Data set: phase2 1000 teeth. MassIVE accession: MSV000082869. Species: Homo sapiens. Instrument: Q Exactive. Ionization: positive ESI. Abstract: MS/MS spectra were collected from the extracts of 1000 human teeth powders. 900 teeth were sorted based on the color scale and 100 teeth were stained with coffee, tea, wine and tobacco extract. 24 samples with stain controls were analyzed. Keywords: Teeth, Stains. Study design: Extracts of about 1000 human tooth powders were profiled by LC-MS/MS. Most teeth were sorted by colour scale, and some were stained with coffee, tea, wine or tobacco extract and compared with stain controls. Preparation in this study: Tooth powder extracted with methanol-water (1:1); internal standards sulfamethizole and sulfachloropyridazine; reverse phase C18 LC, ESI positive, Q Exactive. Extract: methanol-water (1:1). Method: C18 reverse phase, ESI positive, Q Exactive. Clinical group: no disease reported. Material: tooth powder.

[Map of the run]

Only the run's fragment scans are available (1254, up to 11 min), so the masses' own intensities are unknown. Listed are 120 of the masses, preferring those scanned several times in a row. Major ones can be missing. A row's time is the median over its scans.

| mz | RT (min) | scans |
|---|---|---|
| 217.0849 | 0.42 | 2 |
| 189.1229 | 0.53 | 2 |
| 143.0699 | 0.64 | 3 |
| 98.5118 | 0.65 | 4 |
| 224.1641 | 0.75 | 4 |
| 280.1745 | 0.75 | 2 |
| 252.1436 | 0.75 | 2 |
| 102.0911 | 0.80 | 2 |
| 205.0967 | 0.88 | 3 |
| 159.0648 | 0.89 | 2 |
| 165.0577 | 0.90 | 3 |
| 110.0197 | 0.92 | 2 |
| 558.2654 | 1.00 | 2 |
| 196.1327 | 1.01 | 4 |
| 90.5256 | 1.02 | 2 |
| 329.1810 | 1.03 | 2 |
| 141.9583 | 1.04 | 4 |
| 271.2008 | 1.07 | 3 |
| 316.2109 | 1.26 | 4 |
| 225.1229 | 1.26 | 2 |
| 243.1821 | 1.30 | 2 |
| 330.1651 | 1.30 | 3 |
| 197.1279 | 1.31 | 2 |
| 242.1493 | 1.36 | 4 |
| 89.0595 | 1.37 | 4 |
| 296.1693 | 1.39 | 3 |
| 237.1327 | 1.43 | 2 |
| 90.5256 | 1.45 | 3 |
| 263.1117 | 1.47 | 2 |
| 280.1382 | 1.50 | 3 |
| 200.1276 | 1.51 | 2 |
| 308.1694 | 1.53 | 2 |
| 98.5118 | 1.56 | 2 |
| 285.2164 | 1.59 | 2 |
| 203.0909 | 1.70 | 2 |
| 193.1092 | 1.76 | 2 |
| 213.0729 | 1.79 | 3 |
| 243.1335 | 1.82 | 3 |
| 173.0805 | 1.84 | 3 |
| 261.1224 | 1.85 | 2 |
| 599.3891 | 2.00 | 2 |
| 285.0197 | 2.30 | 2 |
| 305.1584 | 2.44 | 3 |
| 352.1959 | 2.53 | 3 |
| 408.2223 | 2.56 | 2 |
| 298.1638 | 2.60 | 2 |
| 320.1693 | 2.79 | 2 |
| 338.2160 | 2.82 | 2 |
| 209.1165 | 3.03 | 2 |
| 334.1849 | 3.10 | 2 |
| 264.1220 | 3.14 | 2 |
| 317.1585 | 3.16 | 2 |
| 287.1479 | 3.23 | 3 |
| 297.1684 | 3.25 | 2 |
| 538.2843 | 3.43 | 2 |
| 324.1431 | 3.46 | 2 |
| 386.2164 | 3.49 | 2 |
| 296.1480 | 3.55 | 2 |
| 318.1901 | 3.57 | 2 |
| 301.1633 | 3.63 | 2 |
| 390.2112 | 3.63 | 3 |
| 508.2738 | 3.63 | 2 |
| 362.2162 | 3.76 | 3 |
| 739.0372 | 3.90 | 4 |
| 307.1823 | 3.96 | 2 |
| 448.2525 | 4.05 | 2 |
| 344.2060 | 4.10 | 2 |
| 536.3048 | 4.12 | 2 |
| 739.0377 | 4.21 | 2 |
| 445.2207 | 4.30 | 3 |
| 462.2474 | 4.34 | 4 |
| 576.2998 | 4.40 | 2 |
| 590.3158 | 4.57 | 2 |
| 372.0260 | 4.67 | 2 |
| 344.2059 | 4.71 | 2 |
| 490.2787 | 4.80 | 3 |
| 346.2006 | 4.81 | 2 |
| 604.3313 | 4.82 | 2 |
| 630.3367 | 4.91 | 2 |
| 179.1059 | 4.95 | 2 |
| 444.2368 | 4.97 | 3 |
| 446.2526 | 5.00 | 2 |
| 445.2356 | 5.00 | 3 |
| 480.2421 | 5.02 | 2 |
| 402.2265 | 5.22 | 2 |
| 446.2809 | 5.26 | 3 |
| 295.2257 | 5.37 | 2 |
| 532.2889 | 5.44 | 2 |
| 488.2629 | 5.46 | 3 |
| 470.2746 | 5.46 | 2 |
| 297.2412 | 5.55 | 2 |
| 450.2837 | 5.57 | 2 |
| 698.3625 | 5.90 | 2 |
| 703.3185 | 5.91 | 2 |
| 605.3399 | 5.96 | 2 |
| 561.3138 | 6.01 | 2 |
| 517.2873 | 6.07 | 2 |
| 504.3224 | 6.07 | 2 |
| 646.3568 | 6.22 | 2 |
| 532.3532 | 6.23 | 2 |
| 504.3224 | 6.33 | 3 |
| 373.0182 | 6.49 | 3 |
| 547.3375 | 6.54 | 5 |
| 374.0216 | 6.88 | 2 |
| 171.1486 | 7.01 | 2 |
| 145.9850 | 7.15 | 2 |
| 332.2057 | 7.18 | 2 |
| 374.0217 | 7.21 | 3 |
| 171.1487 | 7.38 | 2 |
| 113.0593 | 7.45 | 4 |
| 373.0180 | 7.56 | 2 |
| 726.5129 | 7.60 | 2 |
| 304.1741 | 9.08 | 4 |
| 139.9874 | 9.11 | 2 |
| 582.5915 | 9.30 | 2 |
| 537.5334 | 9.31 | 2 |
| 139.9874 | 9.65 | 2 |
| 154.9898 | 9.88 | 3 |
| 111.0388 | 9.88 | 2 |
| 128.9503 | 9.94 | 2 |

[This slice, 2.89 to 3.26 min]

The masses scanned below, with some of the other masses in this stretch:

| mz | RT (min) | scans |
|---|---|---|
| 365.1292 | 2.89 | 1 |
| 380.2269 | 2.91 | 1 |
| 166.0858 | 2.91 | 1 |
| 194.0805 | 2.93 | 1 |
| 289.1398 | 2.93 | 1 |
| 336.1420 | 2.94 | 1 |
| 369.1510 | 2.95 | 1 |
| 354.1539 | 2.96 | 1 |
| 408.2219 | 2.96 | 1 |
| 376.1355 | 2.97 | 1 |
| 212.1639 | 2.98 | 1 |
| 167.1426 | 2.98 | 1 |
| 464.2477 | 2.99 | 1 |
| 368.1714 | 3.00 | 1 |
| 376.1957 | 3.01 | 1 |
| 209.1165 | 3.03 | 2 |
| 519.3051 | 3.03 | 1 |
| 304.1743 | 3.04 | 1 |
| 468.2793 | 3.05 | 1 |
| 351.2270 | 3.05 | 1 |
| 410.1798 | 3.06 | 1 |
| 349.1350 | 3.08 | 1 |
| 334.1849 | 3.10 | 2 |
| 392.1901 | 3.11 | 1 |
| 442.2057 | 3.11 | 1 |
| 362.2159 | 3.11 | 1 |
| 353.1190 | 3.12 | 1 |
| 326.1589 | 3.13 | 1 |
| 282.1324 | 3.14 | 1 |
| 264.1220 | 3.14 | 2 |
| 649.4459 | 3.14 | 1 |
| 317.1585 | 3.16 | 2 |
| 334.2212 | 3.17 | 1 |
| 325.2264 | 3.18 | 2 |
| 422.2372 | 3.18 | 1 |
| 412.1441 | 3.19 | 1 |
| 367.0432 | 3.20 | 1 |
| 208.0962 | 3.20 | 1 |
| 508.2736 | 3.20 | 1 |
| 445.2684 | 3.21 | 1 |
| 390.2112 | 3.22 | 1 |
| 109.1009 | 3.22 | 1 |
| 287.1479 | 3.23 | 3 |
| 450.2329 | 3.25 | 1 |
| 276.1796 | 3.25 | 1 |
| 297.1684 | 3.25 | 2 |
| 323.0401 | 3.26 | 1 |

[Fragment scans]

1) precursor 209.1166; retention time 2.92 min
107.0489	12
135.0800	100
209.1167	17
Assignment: Ion formula C12H17O3+; adduct and structure open. (p = 0.99).
Peak formulas, by exact mass:
- m/z 107.0489 C7H7O+
- m/z 135.0800 C9H11O+
- m/z 209.1167 C12H17O3+ precursor

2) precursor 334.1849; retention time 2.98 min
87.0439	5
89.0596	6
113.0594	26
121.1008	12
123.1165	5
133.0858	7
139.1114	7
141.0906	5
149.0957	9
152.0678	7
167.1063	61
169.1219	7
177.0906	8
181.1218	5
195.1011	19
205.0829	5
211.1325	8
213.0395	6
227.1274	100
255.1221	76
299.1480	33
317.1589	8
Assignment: C15H28NO7+; most likely C15H24O7 as [M+NH4]+. No structure assigned. (p = 0.99).
Peak formulas, by exact mass:
- m/z 87.0439 C4H7O2+
- m/z 89.0596 C4H9O2+
- m/z 113.0594 C6H9O2+
- m/z 121.1008 C9H13+
- m/z 123.1165 C9H15+
- m/z 133.0858 C6H13O3+
- m/z 139.1114 C9H15O+
- m/z 141.0906 C8H13O2+
- m/z 149.0957 C10H13O+
- m/z 167.1063 C10H15O2+
- m/z 169.1219 C10H17O2+
- m/z 177.0906 C11H13O2+
- m/z 181.1218 C11H17O2+
- m/z 211.1325 C12H19O3+
- m/z 227.1274 C12H19O4+
- m/z 255.1221 C13H19O5+
- m/z 299.1480 C15H23O6+
- m/z 317.1589 C15H25O7+

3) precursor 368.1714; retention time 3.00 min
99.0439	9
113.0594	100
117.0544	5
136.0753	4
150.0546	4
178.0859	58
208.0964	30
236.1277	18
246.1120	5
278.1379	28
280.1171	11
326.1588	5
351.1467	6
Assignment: C18H27ClN3O3+; most likely C18H26ClN3O3 as [M+H]+. No structure assigned. This scan alone may not settle the call. (p = 0.71).
Peak formulas, by exact mass:
- m/z 99.0439 C5H7O2+
- m/z 113.0594 C6H9O2+
- m/z 117.0544 C5H9O3+
- m/z 136.0753 C8H10NO+
- m/z 150.0546 C8H8NO2+
- m/z 178.0859 C10H12NO2+
- m/z 208.0964 C11H14NO3+
- m/z 236.1277 C13H18NO3+
- m/z 246.1120 C14H16NO3+
- m/z 351.1467 C18H24ClN2O3+

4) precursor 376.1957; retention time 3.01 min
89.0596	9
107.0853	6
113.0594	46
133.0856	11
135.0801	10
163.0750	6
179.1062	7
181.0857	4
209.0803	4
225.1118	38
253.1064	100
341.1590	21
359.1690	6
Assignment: C17H30NO8+; most likely C17H26O8 as [M+NH4]+. No structure assigned. (p = 0.94).
Peak formulas, by exact mass:
- m/z 89.0596 C4H9O2+
- m/z 107.0853 C8H11+
- m/z 113.0594 C6H9O2+
- m/z 133.0856 C6H13O3+
- m/z 135.0801 C9H11O+
- m/z 163.0750 C10H11O2+
- m/z 179.1062 C11H15O2+
- m/z 181.0857 C10H13O3+
- m/z 225.1118 C12H17O4+
- m/z 341.1590 C17H25O7+
- m/z 359.1690 C17H27O8+

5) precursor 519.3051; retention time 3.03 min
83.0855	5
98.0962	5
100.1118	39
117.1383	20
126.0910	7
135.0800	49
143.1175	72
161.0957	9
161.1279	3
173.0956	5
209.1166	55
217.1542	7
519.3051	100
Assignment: Ion formula C28H43N2O7+; adduct and structure open. (p = 0.98). Likely class: Benzene and substituted derivatives.
Peak formulas, by exact mass:
- m/z 83.0855 C6H11+
- m/z 98.0962 C6H12N+
- m/z 100.1118 C6H14N+
- m/z 117.1383 C6H17N2+
- m/z 126.0910 C7H12NO+
- m/z 135.0800 C9H11O+
- m/z 143.1175 C7H15N2O+
- m/z 161.0957 C11H13O+
- m/z 161.1279 C7H17N2O2+
- m/z 173.0956 C12H13O+
- m/z 209.1166 C12H17O3+
- m/z 217.1542 C10H21N2O3+
- m/z 519.3051 C28H43N2O7+ precursor

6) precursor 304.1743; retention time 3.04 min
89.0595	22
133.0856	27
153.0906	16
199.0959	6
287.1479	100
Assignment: C14H26NO6+; most likely C14H22O6 as [M+NH4]+. No structure assigned. (p = 0.90).
Peak formulas, by exact mass:
- m/z 89.0595 C4H9O2+
- m/z 133.0856 C6H13O3+
- m/z 153.0906 C9H13O2+
- m/z 199.0959 C10H15O4+
- m/z 287.1479 C14H23O6+

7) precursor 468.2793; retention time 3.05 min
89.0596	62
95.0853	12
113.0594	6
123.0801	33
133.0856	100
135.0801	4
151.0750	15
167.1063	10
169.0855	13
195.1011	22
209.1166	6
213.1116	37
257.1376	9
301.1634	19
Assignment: C21H42NO10+; most likely C21H38O10 as [M+NH4]+. No structure assigned. (p = 0.96).
Peak formulas, by exact mass:
- m/z 89.0596 C4H9O2+
- m/z 95.0853 C7H11+
- m/z 113.0594 C6H9O2+
- m/z 123.0801 C8H11O+
- m/z 133.0856 C6H13O3+
- m/z 135.0801 C9H11O+
- m/z 151.0750 C9H11O2+
- m/z 167.1063 C10H15O2+
- m/z 169.0855 C9H13O3+
- m/z 195.1011 C11H15O3+
- m/z 209.1166 C12H17O3+
- m/z 213.1116 C11H17O4+
- m/z 257.1376 C13H21O5+

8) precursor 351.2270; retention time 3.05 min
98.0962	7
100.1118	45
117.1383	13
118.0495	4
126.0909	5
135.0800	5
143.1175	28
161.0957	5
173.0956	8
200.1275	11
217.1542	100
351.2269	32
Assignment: C19H31N2O4+; most likely C19H30N2O4 as [M+H]+. No structure assigned. (p = 0.98).
Peak formulas, by exact mass:
- m/z 98.0962 C6H12N+
- m/z 100.1118 C6H14N+
- m/z 117.1383 C6H17N2+
- m/z 118.0495 C4H8NO3+
- m/z 126.0909 C7H12NO+
- m/z 135.0800 C9H11O+
- m/z 143.1175 C7H15N2O+
- m/z 161.0957 C11H13O+
- m/z 173.0956 C12H13O+
- m/z 200.1275 C10H18NO3+
- m/z 217.1542 C10H21N2O3+
- m/z 351.2269 C19H31N2O4+ precursor

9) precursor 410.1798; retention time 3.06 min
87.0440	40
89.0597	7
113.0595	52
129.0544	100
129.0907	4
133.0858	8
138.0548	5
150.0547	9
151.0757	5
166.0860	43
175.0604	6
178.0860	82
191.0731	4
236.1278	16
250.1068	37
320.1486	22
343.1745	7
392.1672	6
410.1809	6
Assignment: C20H28NO8+; most likely C20H27NO8 as [M+H]+. No structure assigned. (p = 0.85).
Peak formulas, by exact mass:
- m/z 87.0440 C4H7O2+
- m/z 89.0597 C4H9O2+
- m/z 113.0595 C6H9O2+
- m/z 129.0544 C6H9O3+
- m/z 129.0907 C7H13O2+
- m/z 133.0858 C6H13O3+
- m/z 138.0548 C7H8NO2+
- m/z 150.0547 C8H8NO2+
- m/z 151.0757 C9H11O2+
- m/z 166.0860 C9H12NO2+
- m/z 175.0604 C7H11O5+
- m/z 178.0860 C10H12NO2+
- m/z 236.1278 C13H18NO3+
- m/z 250.1068 C13H16NO4+
- m/z 320.1486 C17H22NO5+
- m/z 343.1745 C17H27O7+
- m/z 410.1809 C20H28NO8+ precursor

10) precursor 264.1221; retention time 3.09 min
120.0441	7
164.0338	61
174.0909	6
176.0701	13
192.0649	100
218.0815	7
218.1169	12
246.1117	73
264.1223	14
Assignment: C14H18NO4+; most likely C14H17NO4 as [M+H]+. No structure assigned. (p = 0.87).
Peak formulas, by exact mass:
- m/z 120.0441 C7H6NO+
- m/z 164.0338 C8H6NO3+
- m/z 174.0909 C11H12NO+
- m/z 176.0701 C10H10NO2+
- m/z 192.0649 C10H10NO3+
- m/z 218.0815 C12H12NO3+
- m/z 218.1169 C13H16NO2+
- m/z 246.1117 C14H16NO3+
- m/z 264.1223 C14H18NO4+ precursor

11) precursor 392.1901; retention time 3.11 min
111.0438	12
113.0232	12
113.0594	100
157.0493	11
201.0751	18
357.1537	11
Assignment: C17H30NO9+; most likely C17H26O9 as [M+NH4]+. No structure assigned. (p = 0.98). Likely class: Carboxylic acids and derivatives.
Peak formulas, by exact mass:
- m/z 111.0438 C6H7O2+
- m/z 113.0232 C5H5O3+
- m/z 113.0594 C6H9O2+
- m/z 157.0493 C7H9O4+
- m/z 201.0751 C9H13O5+
- m/z 357.1537 C17H25O8+

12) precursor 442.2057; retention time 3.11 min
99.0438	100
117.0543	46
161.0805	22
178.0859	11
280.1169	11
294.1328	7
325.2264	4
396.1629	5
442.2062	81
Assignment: Tentative composition C21H32NO9+. (p = 0.89).
Peak formulas, by exact mass:
- m/z 99.0438 C5H7O2+
- m/z 117.0543 C5H9O3+
- m/z 161.0805 C7H13O4+
- m/z 178.0859 C10H12NO2+
- m/z 280.1169 C14H18NO5+
- m/z 294.1328 C15H20NO5+
- m/z 396.1629 C19H26NO8+
- m/z 442.2062 C21H32NO9+ precursor

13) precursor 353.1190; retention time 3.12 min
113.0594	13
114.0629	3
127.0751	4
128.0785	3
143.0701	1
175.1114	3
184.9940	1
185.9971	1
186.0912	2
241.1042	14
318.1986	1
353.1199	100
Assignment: Small ions: 143.0701 C7H11O3+, 127.0751 C7H11O2+, 113.0594 C6H9O2+.

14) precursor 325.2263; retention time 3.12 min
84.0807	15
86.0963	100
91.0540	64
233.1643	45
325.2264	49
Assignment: Denatonium, C21H29N2O, [M]+, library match (level 2). SMILES CC[N+](CC)(CC(=O)Nc1c(C)cccc1C)Cc1ccccc1.
Peak formulas, by exact mass:
- m/z 84.0807 C5H10N+
- m/z 86.0963 C5H12N+
- m/z 91.0540 C7H7+ benzyl/tropylium
- m/z 233.1643 C14H21N2O+
- m/z 325.2264 C21H29N2O+ precursor

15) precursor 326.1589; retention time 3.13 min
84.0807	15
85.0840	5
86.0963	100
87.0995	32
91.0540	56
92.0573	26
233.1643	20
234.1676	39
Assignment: C16H24NO6+; most likely C16H23NO6 as [M+H]+. No structure assigned. (p = 0.85). Likely class: Benzene and substituted derivatives. This scan alone may not settle the call.
Peak formulas, by exact mass:
- m/z 84.0807 C5H10N+
- m/z 86.0963 C5H12N+
- m/z 91.0540 C7H7+

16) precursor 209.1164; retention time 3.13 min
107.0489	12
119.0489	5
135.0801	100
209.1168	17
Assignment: Ion formula C12H17O3+; adduct and structure open. (p = 0.99).
Peak formulas, by exact mass:
- m/z 107.0489 C7H7O+
- m/z 119.0489 C8H7O+
- m/z 135.0801 C9H11O+
- m/z 209.1168 C12H17O3+ precursor

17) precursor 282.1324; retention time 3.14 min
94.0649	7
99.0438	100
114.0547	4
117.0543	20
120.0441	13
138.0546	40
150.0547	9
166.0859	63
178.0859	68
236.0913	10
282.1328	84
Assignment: C14H20NO5+; most likely C14H19NO5 as [M+H]+. No structure assigned. (p = 0.88). Likely class: Benzene and substituted derivatives.
Peak formulas, by exact mass:
- m/z 94.0649 C6H8N+
- m/z 99.0438 C5H7O2+
- m/z 114.0547 C5H8NO2+
- m/z 117.0543 C5H9O3+
- m/z 120.0441 C7H6NO+
- m/z 138.0546 C7H8NO2+
- m/z 150.0547 C8H8NO2+
- m/z 166.0859 C9H12NO2+
- m/z 178.0859 C10H12NO2+
- m/z 236.0913 C12H14NO4+
- m/z 282.1328 C14H20NO5+ precursor

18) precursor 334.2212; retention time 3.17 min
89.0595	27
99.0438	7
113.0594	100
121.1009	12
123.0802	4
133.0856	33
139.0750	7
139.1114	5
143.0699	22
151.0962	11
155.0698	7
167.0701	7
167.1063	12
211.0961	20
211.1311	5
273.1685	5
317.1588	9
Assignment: C16H32NO6+; most likely C16H28O6 as [M+NH4]+. No structure assigned. (p = 0.94).
Peak formulas, by exact mass:
- m/z 89.0595 C4H9O2+
- m/z 99.0438 C5H7O2+
- m/z 113.0594 C6H9O2+
- m/z 121.1009 C9H13+
- m/z 123.0802 C8H11O+
- m/z 133.0856 C6H13O3+
- m/z 139.0750 C8H11O2+
- m/z 139.1114 C9H15O+
- m/z 143.0699 C7H11O3+
- m/z 151.0962 C6H15O4+
- m/z 155.0698 C8H11O3+
- m/z 167.0701 C9H11O3+
- m/z 167.1063 C10H15O2+
- m/z 273.1685 C14H25O5+

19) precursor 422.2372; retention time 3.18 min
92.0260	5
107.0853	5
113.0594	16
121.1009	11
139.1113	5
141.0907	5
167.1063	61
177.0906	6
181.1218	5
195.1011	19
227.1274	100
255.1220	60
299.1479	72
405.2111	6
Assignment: C19H36NO9+; most likely C19H32O9 as [M+NH4]+. No structure assigned. (p = 0.96).
Peak formulas, by exact mass:
- m/z 107.0853 C8H11+
- m/z 113.0594 C6H9O2+
- m/z 121.1009 C9H13+
- m/z 139.1113 C9H15O+
- m/z 141.0907 C8H13O2+
- m/z 167.1063 C10H15O2+
- m/z 177.0906 C11H13O2+
- m/z 181.1218 C11H17O2+
- m/z 195.1011 C11H15O3+
- m/z 227.1274 C12H19O4+
- m/z 405.2111 C19H33O9+

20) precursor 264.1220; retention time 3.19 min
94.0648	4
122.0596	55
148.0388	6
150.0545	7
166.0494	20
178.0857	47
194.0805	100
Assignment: Ion formula C14H18NO4+; adduct and structure open. (p = 0.99).
Peak formulas, by exact mass:
- m/z 94.0648 C6H8N+
- m/z 122.0596 C7H8NO+
- m/z 148.0388 C8H6NO2+
- m/z 150.0545 C8H8NO2+
- m/z 166.0494 C8H8NO3+
- m/z 178.0857 C10H12NO2+
- m/z 194.0805 C10H12NO3+

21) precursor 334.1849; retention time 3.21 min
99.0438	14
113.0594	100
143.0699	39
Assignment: Ion formula C15H28NO7+; adduct and structure open. (p = 0.99). Likely class: Carboxylic acids and derivatives.
Peak formulas, by exact mass:
- m/z 99.0438 C5H7O2+
- m/z 113.0594 C6H9O2+
- m/z 143.0699 C7H11O3+

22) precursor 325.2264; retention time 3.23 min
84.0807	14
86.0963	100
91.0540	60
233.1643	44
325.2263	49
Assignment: [M]+ of Denatonium (C21H29N2O); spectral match. c1cc(C)c(NC(=O)C[N+](CC)(CC)Cc2ccccc2)c(C)c1.
Peak formulas, by exact mass:
- m/z 84.0807 C5H10N+
- m/z 86.0963 C5H12N+
- m/z 91.0540 C7H7+ benzyl/tropylium
- m/z 233.1643 C14H21N2O+
- m/z 325.2263 C21H29N2O+ precursor

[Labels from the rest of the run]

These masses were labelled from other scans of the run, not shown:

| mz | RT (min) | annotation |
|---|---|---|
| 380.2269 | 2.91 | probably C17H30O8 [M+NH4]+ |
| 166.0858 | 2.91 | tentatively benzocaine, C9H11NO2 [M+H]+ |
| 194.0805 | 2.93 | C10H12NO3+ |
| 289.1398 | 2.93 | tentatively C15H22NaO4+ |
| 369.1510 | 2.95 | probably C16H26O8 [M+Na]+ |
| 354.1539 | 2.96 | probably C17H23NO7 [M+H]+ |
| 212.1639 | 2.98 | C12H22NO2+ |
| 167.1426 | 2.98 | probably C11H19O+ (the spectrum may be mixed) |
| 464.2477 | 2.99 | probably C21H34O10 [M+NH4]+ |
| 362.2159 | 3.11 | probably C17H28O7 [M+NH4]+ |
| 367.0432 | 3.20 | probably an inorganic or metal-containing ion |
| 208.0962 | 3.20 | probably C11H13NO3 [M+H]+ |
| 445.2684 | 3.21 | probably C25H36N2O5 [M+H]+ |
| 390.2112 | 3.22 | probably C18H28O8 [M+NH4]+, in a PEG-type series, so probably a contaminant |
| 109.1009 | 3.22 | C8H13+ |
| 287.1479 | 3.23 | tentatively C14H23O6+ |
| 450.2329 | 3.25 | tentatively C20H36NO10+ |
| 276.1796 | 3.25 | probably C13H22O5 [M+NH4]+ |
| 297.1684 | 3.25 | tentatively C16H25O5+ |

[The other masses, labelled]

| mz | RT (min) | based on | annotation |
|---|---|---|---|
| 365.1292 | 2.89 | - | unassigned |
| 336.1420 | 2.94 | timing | probably [M+H-H2O]+ of the molecule that gives 354.1539 (C17H23NO7) |
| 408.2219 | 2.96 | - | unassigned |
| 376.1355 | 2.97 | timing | probably [M+Na]+ of the molecule that gives 354.1539 (C17H23NO7) |
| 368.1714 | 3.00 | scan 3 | probably C18H26ClN3O3 [M+H]+ |
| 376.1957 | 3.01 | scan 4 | probably C17H26O8 [M+NH4]+ |
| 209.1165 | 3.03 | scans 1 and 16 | C12H17O3+ |
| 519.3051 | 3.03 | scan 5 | C28H43N2O7+ |
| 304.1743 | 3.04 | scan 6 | probably C14H22O6 [M+NH4]+ |
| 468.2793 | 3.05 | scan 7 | probably C21H38O10 [M+NH4]+ |
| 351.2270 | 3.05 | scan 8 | probably C19H30N2O4 [M+H]+ |
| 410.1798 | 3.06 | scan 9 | probably C20H27NO8 [M+H]+ |
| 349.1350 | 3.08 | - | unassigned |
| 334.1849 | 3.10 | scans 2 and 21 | probably C15H24O7 [M+NH4]+ |
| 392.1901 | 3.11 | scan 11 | probably C17H26O9 [M+NH4]+ |
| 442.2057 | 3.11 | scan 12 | tentatively C21H32NO9+ |
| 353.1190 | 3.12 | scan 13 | unassigned |
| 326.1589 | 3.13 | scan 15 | probably C16H23NO6 [M+H]+ |
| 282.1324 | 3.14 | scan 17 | probably C14H19NO5 [M+H]+ |
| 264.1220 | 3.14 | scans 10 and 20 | probably C14H17NO4 [M+H]+ |
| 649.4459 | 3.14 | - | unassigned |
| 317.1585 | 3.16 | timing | probably [M+H]+ of the molecule that gives 334.1849 (C15H24O7) |
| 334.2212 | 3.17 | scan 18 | probably C16H28O6 [M+NH4]+ |
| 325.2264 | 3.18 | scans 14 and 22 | putatively Denatonium, C21H29N2O [M]+, usually a lab contaminant |
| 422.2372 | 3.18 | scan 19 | probably C19H32O9 [M+NH4]+ |
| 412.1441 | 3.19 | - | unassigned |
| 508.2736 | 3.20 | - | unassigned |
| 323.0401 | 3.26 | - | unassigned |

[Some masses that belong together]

- At 2.96 min, 3 masses probably come from one molecule, C17H23NO7: 354.1539 [M+H]+, 376.1355 [M+Na]+ and 336.1420 [M+H-H2O]+.
- At 3.10 min, 2 masses probably come from one molecule, C15H24O7: 334.1849 [M+NH4]+ and 317.1585 [M+H]+.